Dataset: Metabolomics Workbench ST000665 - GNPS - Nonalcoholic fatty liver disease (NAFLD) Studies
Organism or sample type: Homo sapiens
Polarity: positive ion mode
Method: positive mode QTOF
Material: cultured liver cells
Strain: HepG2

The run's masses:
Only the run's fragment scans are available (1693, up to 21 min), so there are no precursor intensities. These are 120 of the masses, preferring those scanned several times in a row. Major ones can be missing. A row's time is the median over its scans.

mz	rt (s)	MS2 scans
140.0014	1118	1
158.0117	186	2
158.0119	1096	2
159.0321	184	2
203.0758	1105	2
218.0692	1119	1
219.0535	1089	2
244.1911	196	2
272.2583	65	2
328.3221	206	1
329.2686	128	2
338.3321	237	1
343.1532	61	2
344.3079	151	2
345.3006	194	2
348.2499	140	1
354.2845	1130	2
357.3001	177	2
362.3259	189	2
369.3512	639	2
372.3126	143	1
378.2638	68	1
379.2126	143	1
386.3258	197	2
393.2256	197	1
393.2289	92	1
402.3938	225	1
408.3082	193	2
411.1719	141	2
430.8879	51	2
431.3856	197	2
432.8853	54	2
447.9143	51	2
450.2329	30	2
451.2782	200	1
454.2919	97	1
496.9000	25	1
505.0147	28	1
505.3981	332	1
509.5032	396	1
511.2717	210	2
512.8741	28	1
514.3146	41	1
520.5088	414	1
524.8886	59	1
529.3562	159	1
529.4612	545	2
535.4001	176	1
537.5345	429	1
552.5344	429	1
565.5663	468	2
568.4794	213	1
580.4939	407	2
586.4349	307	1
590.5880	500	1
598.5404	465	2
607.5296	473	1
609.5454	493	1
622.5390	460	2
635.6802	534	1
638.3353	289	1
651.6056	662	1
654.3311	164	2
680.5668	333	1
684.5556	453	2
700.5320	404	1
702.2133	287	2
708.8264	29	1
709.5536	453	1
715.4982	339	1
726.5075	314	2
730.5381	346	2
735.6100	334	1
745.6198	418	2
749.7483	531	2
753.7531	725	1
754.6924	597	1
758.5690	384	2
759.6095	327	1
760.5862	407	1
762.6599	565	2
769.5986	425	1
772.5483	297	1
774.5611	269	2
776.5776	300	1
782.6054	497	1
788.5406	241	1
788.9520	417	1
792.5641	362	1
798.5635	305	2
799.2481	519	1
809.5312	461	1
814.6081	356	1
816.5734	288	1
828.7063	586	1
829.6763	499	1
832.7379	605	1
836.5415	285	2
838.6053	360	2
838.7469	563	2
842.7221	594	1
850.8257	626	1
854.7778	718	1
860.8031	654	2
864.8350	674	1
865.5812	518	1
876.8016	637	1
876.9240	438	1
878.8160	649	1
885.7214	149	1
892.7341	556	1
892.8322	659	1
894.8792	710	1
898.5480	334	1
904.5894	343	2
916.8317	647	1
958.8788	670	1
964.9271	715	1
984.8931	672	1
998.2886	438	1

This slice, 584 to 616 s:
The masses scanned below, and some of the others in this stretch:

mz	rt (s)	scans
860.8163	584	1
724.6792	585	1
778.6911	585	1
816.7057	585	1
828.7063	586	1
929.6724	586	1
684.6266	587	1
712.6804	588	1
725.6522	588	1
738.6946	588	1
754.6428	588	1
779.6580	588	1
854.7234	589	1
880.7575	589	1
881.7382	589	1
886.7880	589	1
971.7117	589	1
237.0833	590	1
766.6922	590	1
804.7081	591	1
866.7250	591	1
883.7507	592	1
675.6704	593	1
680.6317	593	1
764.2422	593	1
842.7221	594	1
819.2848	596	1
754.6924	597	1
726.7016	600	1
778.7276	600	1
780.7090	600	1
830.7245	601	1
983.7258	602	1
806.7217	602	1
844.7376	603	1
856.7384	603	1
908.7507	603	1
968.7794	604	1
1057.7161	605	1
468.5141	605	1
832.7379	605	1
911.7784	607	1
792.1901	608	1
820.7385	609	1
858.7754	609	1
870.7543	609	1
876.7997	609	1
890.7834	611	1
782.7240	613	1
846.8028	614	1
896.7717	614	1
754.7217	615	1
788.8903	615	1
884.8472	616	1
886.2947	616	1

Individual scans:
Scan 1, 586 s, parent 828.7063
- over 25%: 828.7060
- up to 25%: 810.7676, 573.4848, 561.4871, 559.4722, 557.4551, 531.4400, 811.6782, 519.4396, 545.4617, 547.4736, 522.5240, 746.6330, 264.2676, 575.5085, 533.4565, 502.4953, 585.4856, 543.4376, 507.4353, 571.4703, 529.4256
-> triacylglycerol; TG 49:5; C52H90O6; [M+NH4]+. Sum composition; the individual chains are not resolved.
Annotated peaks: m/z 828.7060 C52H94NO6+ precursor; m/z 811.6782 C52H91O6+ (NH3 lost); m/z 746.6330 C46H84NO6+ (C6H10 lost); m/z 585.4856 C38H65O4+; m/z 571.4703 C37H63O4+; m/z 561.4871 C36H65O4+; m/z 559.4722 C36H63O4+; m/z 557.4551 C36H61O4+; m/z 547.4736 C35H63O4+; m/z 533.4565 C34H61O4+; m/z 531.4400 C34H59O4+; m/z 529.4256 C34H57O4+; m/z 522.5240 C34H68NO2+; m/z 519.4396 C33H59O4+; m/z 264.2676 C18H34N+

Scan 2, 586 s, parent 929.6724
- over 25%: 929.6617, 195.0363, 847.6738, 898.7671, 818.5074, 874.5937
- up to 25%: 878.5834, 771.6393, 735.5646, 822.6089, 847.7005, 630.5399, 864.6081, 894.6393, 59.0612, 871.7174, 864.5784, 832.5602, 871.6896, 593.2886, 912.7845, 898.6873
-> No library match. No confident formula. Losses from the precursor: H2O + NH3 to 894.6393. Small ions: 59.0612 C2H7N2+.

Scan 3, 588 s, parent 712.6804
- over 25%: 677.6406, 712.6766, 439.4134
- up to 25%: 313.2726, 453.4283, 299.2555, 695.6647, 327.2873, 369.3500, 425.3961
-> The fragments point to diacylglycerol: DG 16:0_25:0, C44H86O5, [M+NH4]+.
Annotated peaks: m/z 712.6766 C44H90NO5+ precursor; m/z 453.4283 C29H57O3+; m/z 439.4134 C28H55O3+; m/z 313.2726 C19H37O3+

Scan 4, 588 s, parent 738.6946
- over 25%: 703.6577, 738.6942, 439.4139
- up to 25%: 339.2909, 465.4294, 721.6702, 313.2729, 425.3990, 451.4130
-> [M+NH4]+ of DG 18:1_25:0, C46H88O5 (rule-based lipid annotation).
Annotated peaks: m/z 738.6942 C46H92NO5+ precursor; m/z 721.6702 C46H89O5+ (NH3 lost); m/z 703.6577 C46H87O4+ (H2O + NH3 lost); m/z 465.4294 C30H57O3+; m/z 439.4139 C28H55O3+; m/z 339.2909 C21H39O3+

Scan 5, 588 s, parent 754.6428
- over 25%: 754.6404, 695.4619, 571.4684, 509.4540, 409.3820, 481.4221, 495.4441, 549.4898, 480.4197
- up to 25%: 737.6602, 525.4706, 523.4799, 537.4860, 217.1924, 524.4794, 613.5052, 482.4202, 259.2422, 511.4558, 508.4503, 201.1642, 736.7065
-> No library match. No confident formula.

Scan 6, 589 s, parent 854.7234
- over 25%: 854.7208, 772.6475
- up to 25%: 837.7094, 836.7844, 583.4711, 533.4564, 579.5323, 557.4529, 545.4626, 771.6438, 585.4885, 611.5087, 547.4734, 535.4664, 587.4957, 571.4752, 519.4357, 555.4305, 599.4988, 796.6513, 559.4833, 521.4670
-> Best ion formula, uncertain: C54H96NO6+. (p = 0.89). Class: Glycerolipids.
Annotated peaks: m/z 854.7208 C54H96NO6+ precursor; m/z 796.6513 C50H86NO6+ (C4H10 lost); m/z 772.6475 C48H86NO6+ (C6H10 lost); m/z 585.4885 C38H65O4+; m/z 583.4711 C38H63O4+; m/z 579.5323 C37H71O4+; m/z 571.4752 C37H63O4+; m/z 547.4734 C35H63O4+; m/z 533.4564 C34H61O4+

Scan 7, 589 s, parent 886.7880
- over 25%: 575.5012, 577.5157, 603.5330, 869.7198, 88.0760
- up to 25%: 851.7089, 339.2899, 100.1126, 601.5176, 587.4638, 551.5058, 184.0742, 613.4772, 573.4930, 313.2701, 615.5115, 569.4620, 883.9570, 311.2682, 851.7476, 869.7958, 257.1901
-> The ion is C56H104NO6+. (p = 0.99). Class: Glycerolipids.
Annotated peaks: m/z 603.5330 C39H71O4+; m/z 601.5176 C39H69O4+; m/z 575.5012 C37H67O4+; m/z 551.5058 C35H67O4+; m/z 339.2899 C21H39O3+

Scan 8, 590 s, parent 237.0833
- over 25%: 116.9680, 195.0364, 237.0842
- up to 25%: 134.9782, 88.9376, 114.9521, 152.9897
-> Reads as inorganic or metal-containing ion. (p = 0.93)

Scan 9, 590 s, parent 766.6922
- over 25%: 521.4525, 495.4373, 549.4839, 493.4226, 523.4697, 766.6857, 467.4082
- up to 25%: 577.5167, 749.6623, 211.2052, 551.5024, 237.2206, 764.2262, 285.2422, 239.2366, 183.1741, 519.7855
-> Lipid: TG 44:1 (C47H88O6, [M+NH4]+). Only the total of carbons and double bonds is known.
Annotated peaks: m/z 766.6857 C47H92NO6+ precursor; m/z 749.6623 C47H89O6+ (NH3 lost); m/z 577.5167 C37H69O4+; m/z 523.4697 C33H63O4+; m/z 467.4082 C29H55O4+; m/z 211.2052 C14H27O+

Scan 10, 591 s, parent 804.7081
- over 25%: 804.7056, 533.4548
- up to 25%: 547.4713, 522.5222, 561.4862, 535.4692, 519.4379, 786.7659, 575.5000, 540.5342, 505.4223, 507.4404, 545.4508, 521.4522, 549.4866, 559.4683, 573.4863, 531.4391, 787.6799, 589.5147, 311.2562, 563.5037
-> Best ion formula, uncertain: C50H94NO6+. (p = 0.87). Class: Glycerolipids.
Annotated peaks: m/z 804.7056 C50H94NO6+ precursor; m/z 787.6799 C50H91O6+ (NH3 lost); m/z 573.4863 C37H65O4+; m/z 563.5037 C36H67O4+; m/z 561.4862 C36H65O4+; m/z 549.4866 C35H65O4+; m/z 547.4713 C35H63O4+; m/z 540.5342 C34H70NO3+; m/z 533.4548 C34H61O4+; m/z 531.4391 C34H59O4+; m/z 522.5222 C34H68NO2+; m/z 507.4404 C32H59O4+

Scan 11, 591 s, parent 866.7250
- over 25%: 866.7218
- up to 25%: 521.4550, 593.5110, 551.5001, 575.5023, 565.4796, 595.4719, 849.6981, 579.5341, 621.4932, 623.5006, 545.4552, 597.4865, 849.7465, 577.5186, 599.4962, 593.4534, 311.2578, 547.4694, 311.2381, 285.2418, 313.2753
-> Lipid: TG 52:7 (C55H92O6, [M+NH4]+).
Annotated peaks: m/z 866.7218 C55H96NO6+ precursor; m/z 849.6981 C55H93O6+ (NH3 lost); m/z 623.5006 C41H67O4+; m/z 597.4865 C39H65O4+; m/z 595.4719 C39H63O4+; m/z 579.5341 C37H71O4+; m/z 577.5186 C37H69O4+; m/z 575.5023 C37H67O4+; m/z 545.4552 C35H61O4+; m/z 521.4550 C33H61O4+; m/z 313.2753 C19H37O3+; m/z 311.2578 C19H35O3+; m/z 311.2381 C22H31O+; m/z 285.2418 C17H33O3+

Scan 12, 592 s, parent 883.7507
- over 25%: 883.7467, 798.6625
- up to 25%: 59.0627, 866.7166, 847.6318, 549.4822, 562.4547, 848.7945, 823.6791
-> Best ion formula, uncertain: C55H99N2O6+. Another ion of the same compound would help confirm this. (p = 0.55).
Annotated peaks: m/z 883.7467 C55H99N2O6+ precursor; m/z 798.6625 C50H88NO6+ (C5H11N lost)

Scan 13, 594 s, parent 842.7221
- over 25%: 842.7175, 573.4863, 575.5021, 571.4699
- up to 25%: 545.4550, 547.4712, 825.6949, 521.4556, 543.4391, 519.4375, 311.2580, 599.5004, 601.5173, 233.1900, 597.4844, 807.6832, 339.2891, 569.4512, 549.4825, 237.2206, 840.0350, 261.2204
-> Level 3: TG 50:5 | C53H92O6 | [M+NH4]+.
Annotated peaks: m/z 842.7175 C53H96NO6+ precursor; m/z 825.6949 C53H93O6+ (NH3 lost); m/z 807.6832 C53H91O5+ (H2O + NH3 lost); m/z 601.5173 C39H69O4+; m/z 575.5021 C37H67O4+; m/z 573.4863 C37H65O4+; m/z 571.4699 C37H63O4+; m/z 547.4712 C35H63O4+; m/z 545.4550 C35H61O4+; m/z 543.4391 C35H59O4+; m/z 521.4556 C33H61O4+; m/z 311.2580 C19H35O3+; m/z 233.1900 C16H25O+

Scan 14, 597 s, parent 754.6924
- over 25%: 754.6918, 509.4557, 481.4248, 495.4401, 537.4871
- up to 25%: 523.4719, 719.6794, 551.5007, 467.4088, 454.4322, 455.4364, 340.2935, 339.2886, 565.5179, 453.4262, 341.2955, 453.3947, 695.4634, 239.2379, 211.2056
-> The ion is C46H92NO6+. (p = 1.00). Class: Glycerolipids.
Annotated peaks: m/z 754.6918 C46H92NO6+ precursor; m/z 537.4871 C34H65O4+; m/z 523.4719 C33H63O4+; m/z 509.4557 C32H61O4+; m/z 495.4401 C31H59O4+; m/z 481.4248 C30H57O4+; m/z 467.4088 C29H55O4+

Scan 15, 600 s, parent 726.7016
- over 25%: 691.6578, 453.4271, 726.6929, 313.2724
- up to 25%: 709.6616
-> Likely formula C45H88O5 ([M+NH4]+, ion C45H92NO5+). (p = 1.00). Class: Glycerolipids.
Annotated peaks: m/z 726.6929 C45H92NO5+ precursor; m/z 691.6578 C45H87O4+ (H2O + NH3 lost); m/z 313.2724 C19H37O3+

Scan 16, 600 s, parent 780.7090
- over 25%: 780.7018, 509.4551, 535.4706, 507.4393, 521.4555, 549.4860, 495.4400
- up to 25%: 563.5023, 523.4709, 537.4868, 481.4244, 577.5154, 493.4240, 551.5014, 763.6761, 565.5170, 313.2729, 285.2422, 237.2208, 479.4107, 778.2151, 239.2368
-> [M+NH4]+ of TG 45:1, C48H90O6 (rule-based lipid annotation).
Annotated peaks: m/z 780.7018 C48H94NO6+ precursor; m/z 563.5023 C36H67O4+; m/z 551.5014 C35H67O4+; m/z 549.4860 C35H65O4+; m/z 537.4868 C34H65O4+; m/z 535.4706 C34H63O4+; m/z 523.4709 C33H63O4+; m/z 521.4555 C33H61O4+; m/z 509.4551 C32H61O4+; m/z 507.4393 C32H59O4+; m/z 495.4400 C31H59O4+; m/z 493.4240 C31H57O4+; m/z 481.4244 C30H57O4+

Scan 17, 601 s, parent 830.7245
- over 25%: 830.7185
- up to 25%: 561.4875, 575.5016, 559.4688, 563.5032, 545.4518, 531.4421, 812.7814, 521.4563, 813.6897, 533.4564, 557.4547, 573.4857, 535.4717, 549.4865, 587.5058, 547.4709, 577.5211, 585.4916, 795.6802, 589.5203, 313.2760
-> triacylglycerol; TG 49:4; C52H92O6; [M+NH4]+.
Annotated peaks: m/z 830.7185 C52H96NO6+ precursor; m/z 589.5203 C38H69O4+; m/z 587.5058 C38H67O4+; m/z 585.4916 C38H65O4+; m/z 577.5211 C37H69O4+; m/z 575.5016 C37H67O4+; m/z 573.4857 C37H65O4+; m/z 563.5032 C36H67O4+; m/z 561.4875 C36H65O4+; m/z 557.4547 C36H61O4+; m/z 549.4865 C35H65O4+; m/z 547.4709 C35H63O4+; m/z 535.4717 C34H63O4+; m/z 533.4564 C34H61O4+; m/z 531.4421 C34H59O4+; m/z 521.4563 C33H61O4+; m/z 313.2760 C19H37O3+

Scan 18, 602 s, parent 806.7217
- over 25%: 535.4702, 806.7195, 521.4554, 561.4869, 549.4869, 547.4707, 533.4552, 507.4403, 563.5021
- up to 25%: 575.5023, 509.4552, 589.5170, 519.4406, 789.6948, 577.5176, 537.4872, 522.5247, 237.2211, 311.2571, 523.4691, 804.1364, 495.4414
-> [M+NH4]+ of TG 47:2, C50H92O6 (rule-based lipid annotation).
Annotated peaks: m/z 806.7195 C50H96NO6+ precursor; m/z 789.6948 C50H93O6+ (NH3 lost); m/z 589.5170 C38H69O4+; m/z 575.5023 C37H67O4+; m/z 563.5021 C36H67O4+; m/z 561.4869 C36H65O4+; m/z 549.4869 C35H65O4+; m/z 547.4707 C35H63O4+; m/z 535.4702 C34H63O4+; m/z 533.4552 C34H61O4+; m/z 521.4554 C33H61O4+; m/z 519.4406 C33H59O4+; m/z 509.4552 C32H61O4+; m/z 507.4403 C32H59O4+

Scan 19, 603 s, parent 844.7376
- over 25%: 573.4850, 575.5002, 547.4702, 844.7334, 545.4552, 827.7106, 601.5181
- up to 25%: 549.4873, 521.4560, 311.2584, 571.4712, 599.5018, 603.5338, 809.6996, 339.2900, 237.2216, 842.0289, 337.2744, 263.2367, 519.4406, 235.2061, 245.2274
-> triacylglycerol; TG 50:4; C53H94O6; [M+NH4]+.
Annotated peaks: m/z 844.7334 C53H98NO6+ precursor; m/z 827.7106 C53H95O6+ (NH3 lost); m/z 809.6996 C53H93O5+ (H2O + NH3 lost); m/z 603.5338 C39H71O4+; m/z 601.5181 C39H69O4+; m/z 599.5018 C39H67O4+; m/z 571.4712 C37H63O4+; m/z 549.4873 C35H65O4+; m/z 547.4702 C35H63O4+; m/z 545.4552 C35H61O4+; m/z 521.4560 C33H61O4+; m/z 519.4406 C33H59O4+; m/z 339.2900 C21H39O3+; m/z 337.2744 C21H37O3+; m/z 311.2584 C19H35O3+; m/z 263.2367 C18H31O+; m/z 237.2216 C16H29O+

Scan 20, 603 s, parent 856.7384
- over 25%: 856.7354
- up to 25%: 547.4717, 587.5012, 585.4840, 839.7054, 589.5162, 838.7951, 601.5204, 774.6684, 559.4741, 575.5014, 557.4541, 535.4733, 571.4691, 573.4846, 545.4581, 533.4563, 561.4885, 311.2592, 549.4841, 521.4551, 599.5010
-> The ion is C54H98NO6+. (p = 0.99). Class: Glycerolipids.
Annotated peaks: m/z 856.7354 C54H98NO6+ precursor; m/z 601.5204 C39H69O4+; m/z 599.5010 C39H67O4+; m/z 589.5162 C38H69O4+; m/z 587.5012 C38H67O4+; m/z 575.5014 C37H67O4+; m/z 561.4885 C36H65O4+; m/z 559.4741 C36H63O4+; m/z 557.4541 C36H61O4+; m/z 547.4717 C35H63O4+; m/z 545.4581 C35H61O4+; m/z 535.4733 C34H63O4+; m/z 533.4563 C34H61O4+; m/z 521.4551 C33H61O4+; m/z 311.2592 C19H35O3+

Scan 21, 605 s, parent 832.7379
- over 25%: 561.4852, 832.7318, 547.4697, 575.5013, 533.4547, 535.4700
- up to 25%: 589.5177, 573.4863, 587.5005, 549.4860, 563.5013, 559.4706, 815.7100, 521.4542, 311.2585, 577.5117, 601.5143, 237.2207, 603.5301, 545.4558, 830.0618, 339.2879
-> Level 3: TG 49:3 | C52H94O6 | [M+NH4]+. Only the total of carbons and double bonds is known.
Annotated peaks: m/z 832.7318 C52H98NO6+ precursor; m/z 815.7100 C52H95O6+ (NH3 lost); m/z 589.5177 C38H69O4+; m/z 575.5013 C37H67O4+; m/z 573.4863 C37H65O4+; m/z 563.5013 C36H67O4+; m/z 561.4852 C36H65O4+; m/z 559.4706 C36H63O4+; m/z 549.4860 C35H65O4+; m/z 547.4697 C35H63O4+; m/z 535.4700 C34H63O4+; m/z 533.4547 C34H61O4+; m/z 521.4542 C33H61O4+; m/z 311.2585 C19H35O3+

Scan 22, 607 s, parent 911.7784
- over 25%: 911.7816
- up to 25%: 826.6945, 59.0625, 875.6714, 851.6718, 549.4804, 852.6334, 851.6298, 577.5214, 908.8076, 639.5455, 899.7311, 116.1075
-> The ion is C57H103N2O6+. Another ion of the same compound would help confirm this. (p = 0.91).
Annotated peaks: m/z 911.7816 C57H103N2O6+ precursor; m/z 826.6945 C52H92NO6+ (C5H11N lost); m/z 577.5214 C37H69O4+; m/z 549.4804 C37H61N2O+

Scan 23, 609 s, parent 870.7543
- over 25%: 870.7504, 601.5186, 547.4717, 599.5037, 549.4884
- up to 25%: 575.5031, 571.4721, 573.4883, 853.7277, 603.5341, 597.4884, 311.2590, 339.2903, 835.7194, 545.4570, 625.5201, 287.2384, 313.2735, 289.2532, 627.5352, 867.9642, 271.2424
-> Lipid: TG 52:5 (C55H96O6, [M+NH4]+).
Annotated peaks: m/z 870.7504 C55H100NO6+ precursor; m/z 853.7277 C55H97O6+ (NH3 lost); m/z 835.7194 C55H95O5+ (H2O + NH3 lost); m/z 627.5352 C41H71O4+; m/z 625.5201 C41H69O4+; m/z 603.5341 C39H71O4+; m/z 601.5186 C39H69O4+; m/z 599.5037 C39H67O4+; m/z 597.4884 C39H65O4+; m/z 575.5031 C37H67O4+; m/z 573.4883 C37H65O4+; m/z 571.4721 C37H63O4+; m/z 549.4884 C35H65O4+; m/z 547.4717 C35H63O4+; m/z 545.4570 C35H61O4+; m/z 339.2903 C21H39O3+; m/z 313.2735 C19H37O3+; m/z 311.2590 C19H35O3+; m/z 289.2532 C20H33O+; m/z 287.2384 C20H31O+; m/z 271.2424 C20H31+

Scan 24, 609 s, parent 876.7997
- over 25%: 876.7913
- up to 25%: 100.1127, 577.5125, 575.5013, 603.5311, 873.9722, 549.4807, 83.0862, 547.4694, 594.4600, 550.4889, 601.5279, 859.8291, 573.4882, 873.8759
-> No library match. No confident formula. Small ions: 100.1127 C6H14N+, 83.0862 C6H11+.

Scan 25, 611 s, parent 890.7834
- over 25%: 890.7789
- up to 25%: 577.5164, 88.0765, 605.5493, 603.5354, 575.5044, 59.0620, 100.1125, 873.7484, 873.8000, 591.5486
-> Best ion formula, uncertain: C55H104NO7+.
Annotated peaks: m/z 890.7789 C55H104NO7+ precursor; m/z 605.5493 C39H73O4+; m/z 603.5354 C39H71O4+; m/z 577.5164 C37H69O4+; m/z 575.5044 C37H67O4+; m/z 100.1125 C6H14N+; m/z 88.0765 C4H10NO+

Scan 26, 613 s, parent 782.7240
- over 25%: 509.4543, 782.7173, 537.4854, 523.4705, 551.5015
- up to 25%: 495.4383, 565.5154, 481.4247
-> Lipid: TG 45:0 (C48H92O6, [M+NH4]+).
Annotated peaks: m/z 782.7173 C48H96NO6+ precursor; m/z 551.5015 C35H67O4+; m/z 537.4854 C34H65O4+; m/z 523.4705 C33H63O4+; m/z 509.4543 C32H61O4+

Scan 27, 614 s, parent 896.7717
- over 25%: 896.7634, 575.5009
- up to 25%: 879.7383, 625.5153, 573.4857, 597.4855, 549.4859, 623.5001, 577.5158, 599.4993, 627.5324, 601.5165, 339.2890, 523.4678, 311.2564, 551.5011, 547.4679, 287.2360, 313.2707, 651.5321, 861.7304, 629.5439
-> Level 4: C57H102NO6+.
Annotated peaks: m/z 896.7634 C57H102NO6+ precursor; m/z 861.7304 C57H97O5+ (H2O + NH3 lost); m/z 651.5321 C43H71O4+; m/z 627.5324 C41H71O4+; m/z 601.5165 C39H69O4+; m/z 597.4855 C39H65O4+; m/z 575.5009 C37H67O4+; m/z 573.4857 C37H65O4+; m/z 551.5011 C35H67O4+; m/z 549.4859 C35H65O4+; m/z 339.2890 C21H39O3+; m/z 287.2360 C20H31O+

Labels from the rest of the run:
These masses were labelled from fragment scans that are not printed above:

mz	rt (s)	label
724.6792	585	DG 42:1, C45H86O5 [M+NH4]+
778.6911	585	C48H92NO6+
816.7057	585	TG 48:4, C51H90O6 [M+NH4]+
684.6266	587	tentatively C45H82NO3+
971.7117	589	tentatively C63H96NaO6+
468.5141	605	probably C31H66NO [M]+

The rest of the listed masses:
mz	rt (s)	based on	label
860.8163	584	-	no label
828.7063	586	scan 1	TG 49:5, C52H90O6 [M+NH4]+
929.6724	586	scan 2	no label
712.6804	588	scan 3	DG 16:0_25:0, C44H86O5 [M+NH4]+
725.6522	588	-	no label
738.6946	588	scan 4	DG 18:1_25:0, C46H88O5 [M+NH4]+
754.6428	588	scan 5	no label
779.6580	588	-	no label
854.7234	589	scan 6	tentatively C54H96NO6+
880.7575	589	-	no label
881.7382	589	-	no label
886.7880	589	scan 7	C56H104NO6+
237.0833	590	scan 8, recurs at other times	probably an inorganic or metal-containing ion (perhaps background, or a peak's tail)
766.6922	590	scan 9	TG 44:1, C47H88O6 [M+NH4]+
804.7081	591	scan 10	tentatively C50H94NO6+
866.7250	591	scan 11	TG 52:7, C55H92O6 [M+NH4]+
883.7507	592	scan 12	tentatively C55H99N2O6+
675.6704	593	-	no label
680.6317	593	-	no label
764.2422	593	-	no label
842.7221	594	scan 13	TG 50:5, C53H92O6 [M+NH4]+
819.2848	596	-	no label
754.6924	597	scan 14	C46H92NO6+
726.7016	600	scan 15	probably C45H88O5 [M+NH4]+
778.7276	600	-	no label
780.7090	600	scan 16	TG 45:1, C48H90O6 [M+NH4]+
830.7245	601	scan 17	TG 49:4, C52H92O6 [M+NH4]+
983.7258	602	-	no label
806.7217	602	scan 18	TG 47:2, C50H92O6 [M+NH4]+
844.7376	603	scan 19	TG 50:4, C53H94O6 [M+NH4]+
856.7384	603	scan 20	C54H98NO6+
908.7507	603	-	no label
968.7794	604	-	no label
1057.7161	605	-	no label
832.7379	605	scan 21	TG 49:3, C52H94O6 [M+NH4]+
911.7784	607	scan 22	probably C57H103N2O6+
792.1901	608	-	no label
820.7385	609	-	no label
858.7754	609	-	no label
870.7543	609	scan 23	TG 52:5, C55H96O6 [M+NH4]+
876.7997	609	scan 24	no label
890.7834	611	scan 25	tentatively C55H104NO7+
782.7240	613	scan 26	TG 45:0, C48H92O6 [M+NH4]+
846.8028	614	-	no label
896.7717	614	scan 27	C57H102NO6+
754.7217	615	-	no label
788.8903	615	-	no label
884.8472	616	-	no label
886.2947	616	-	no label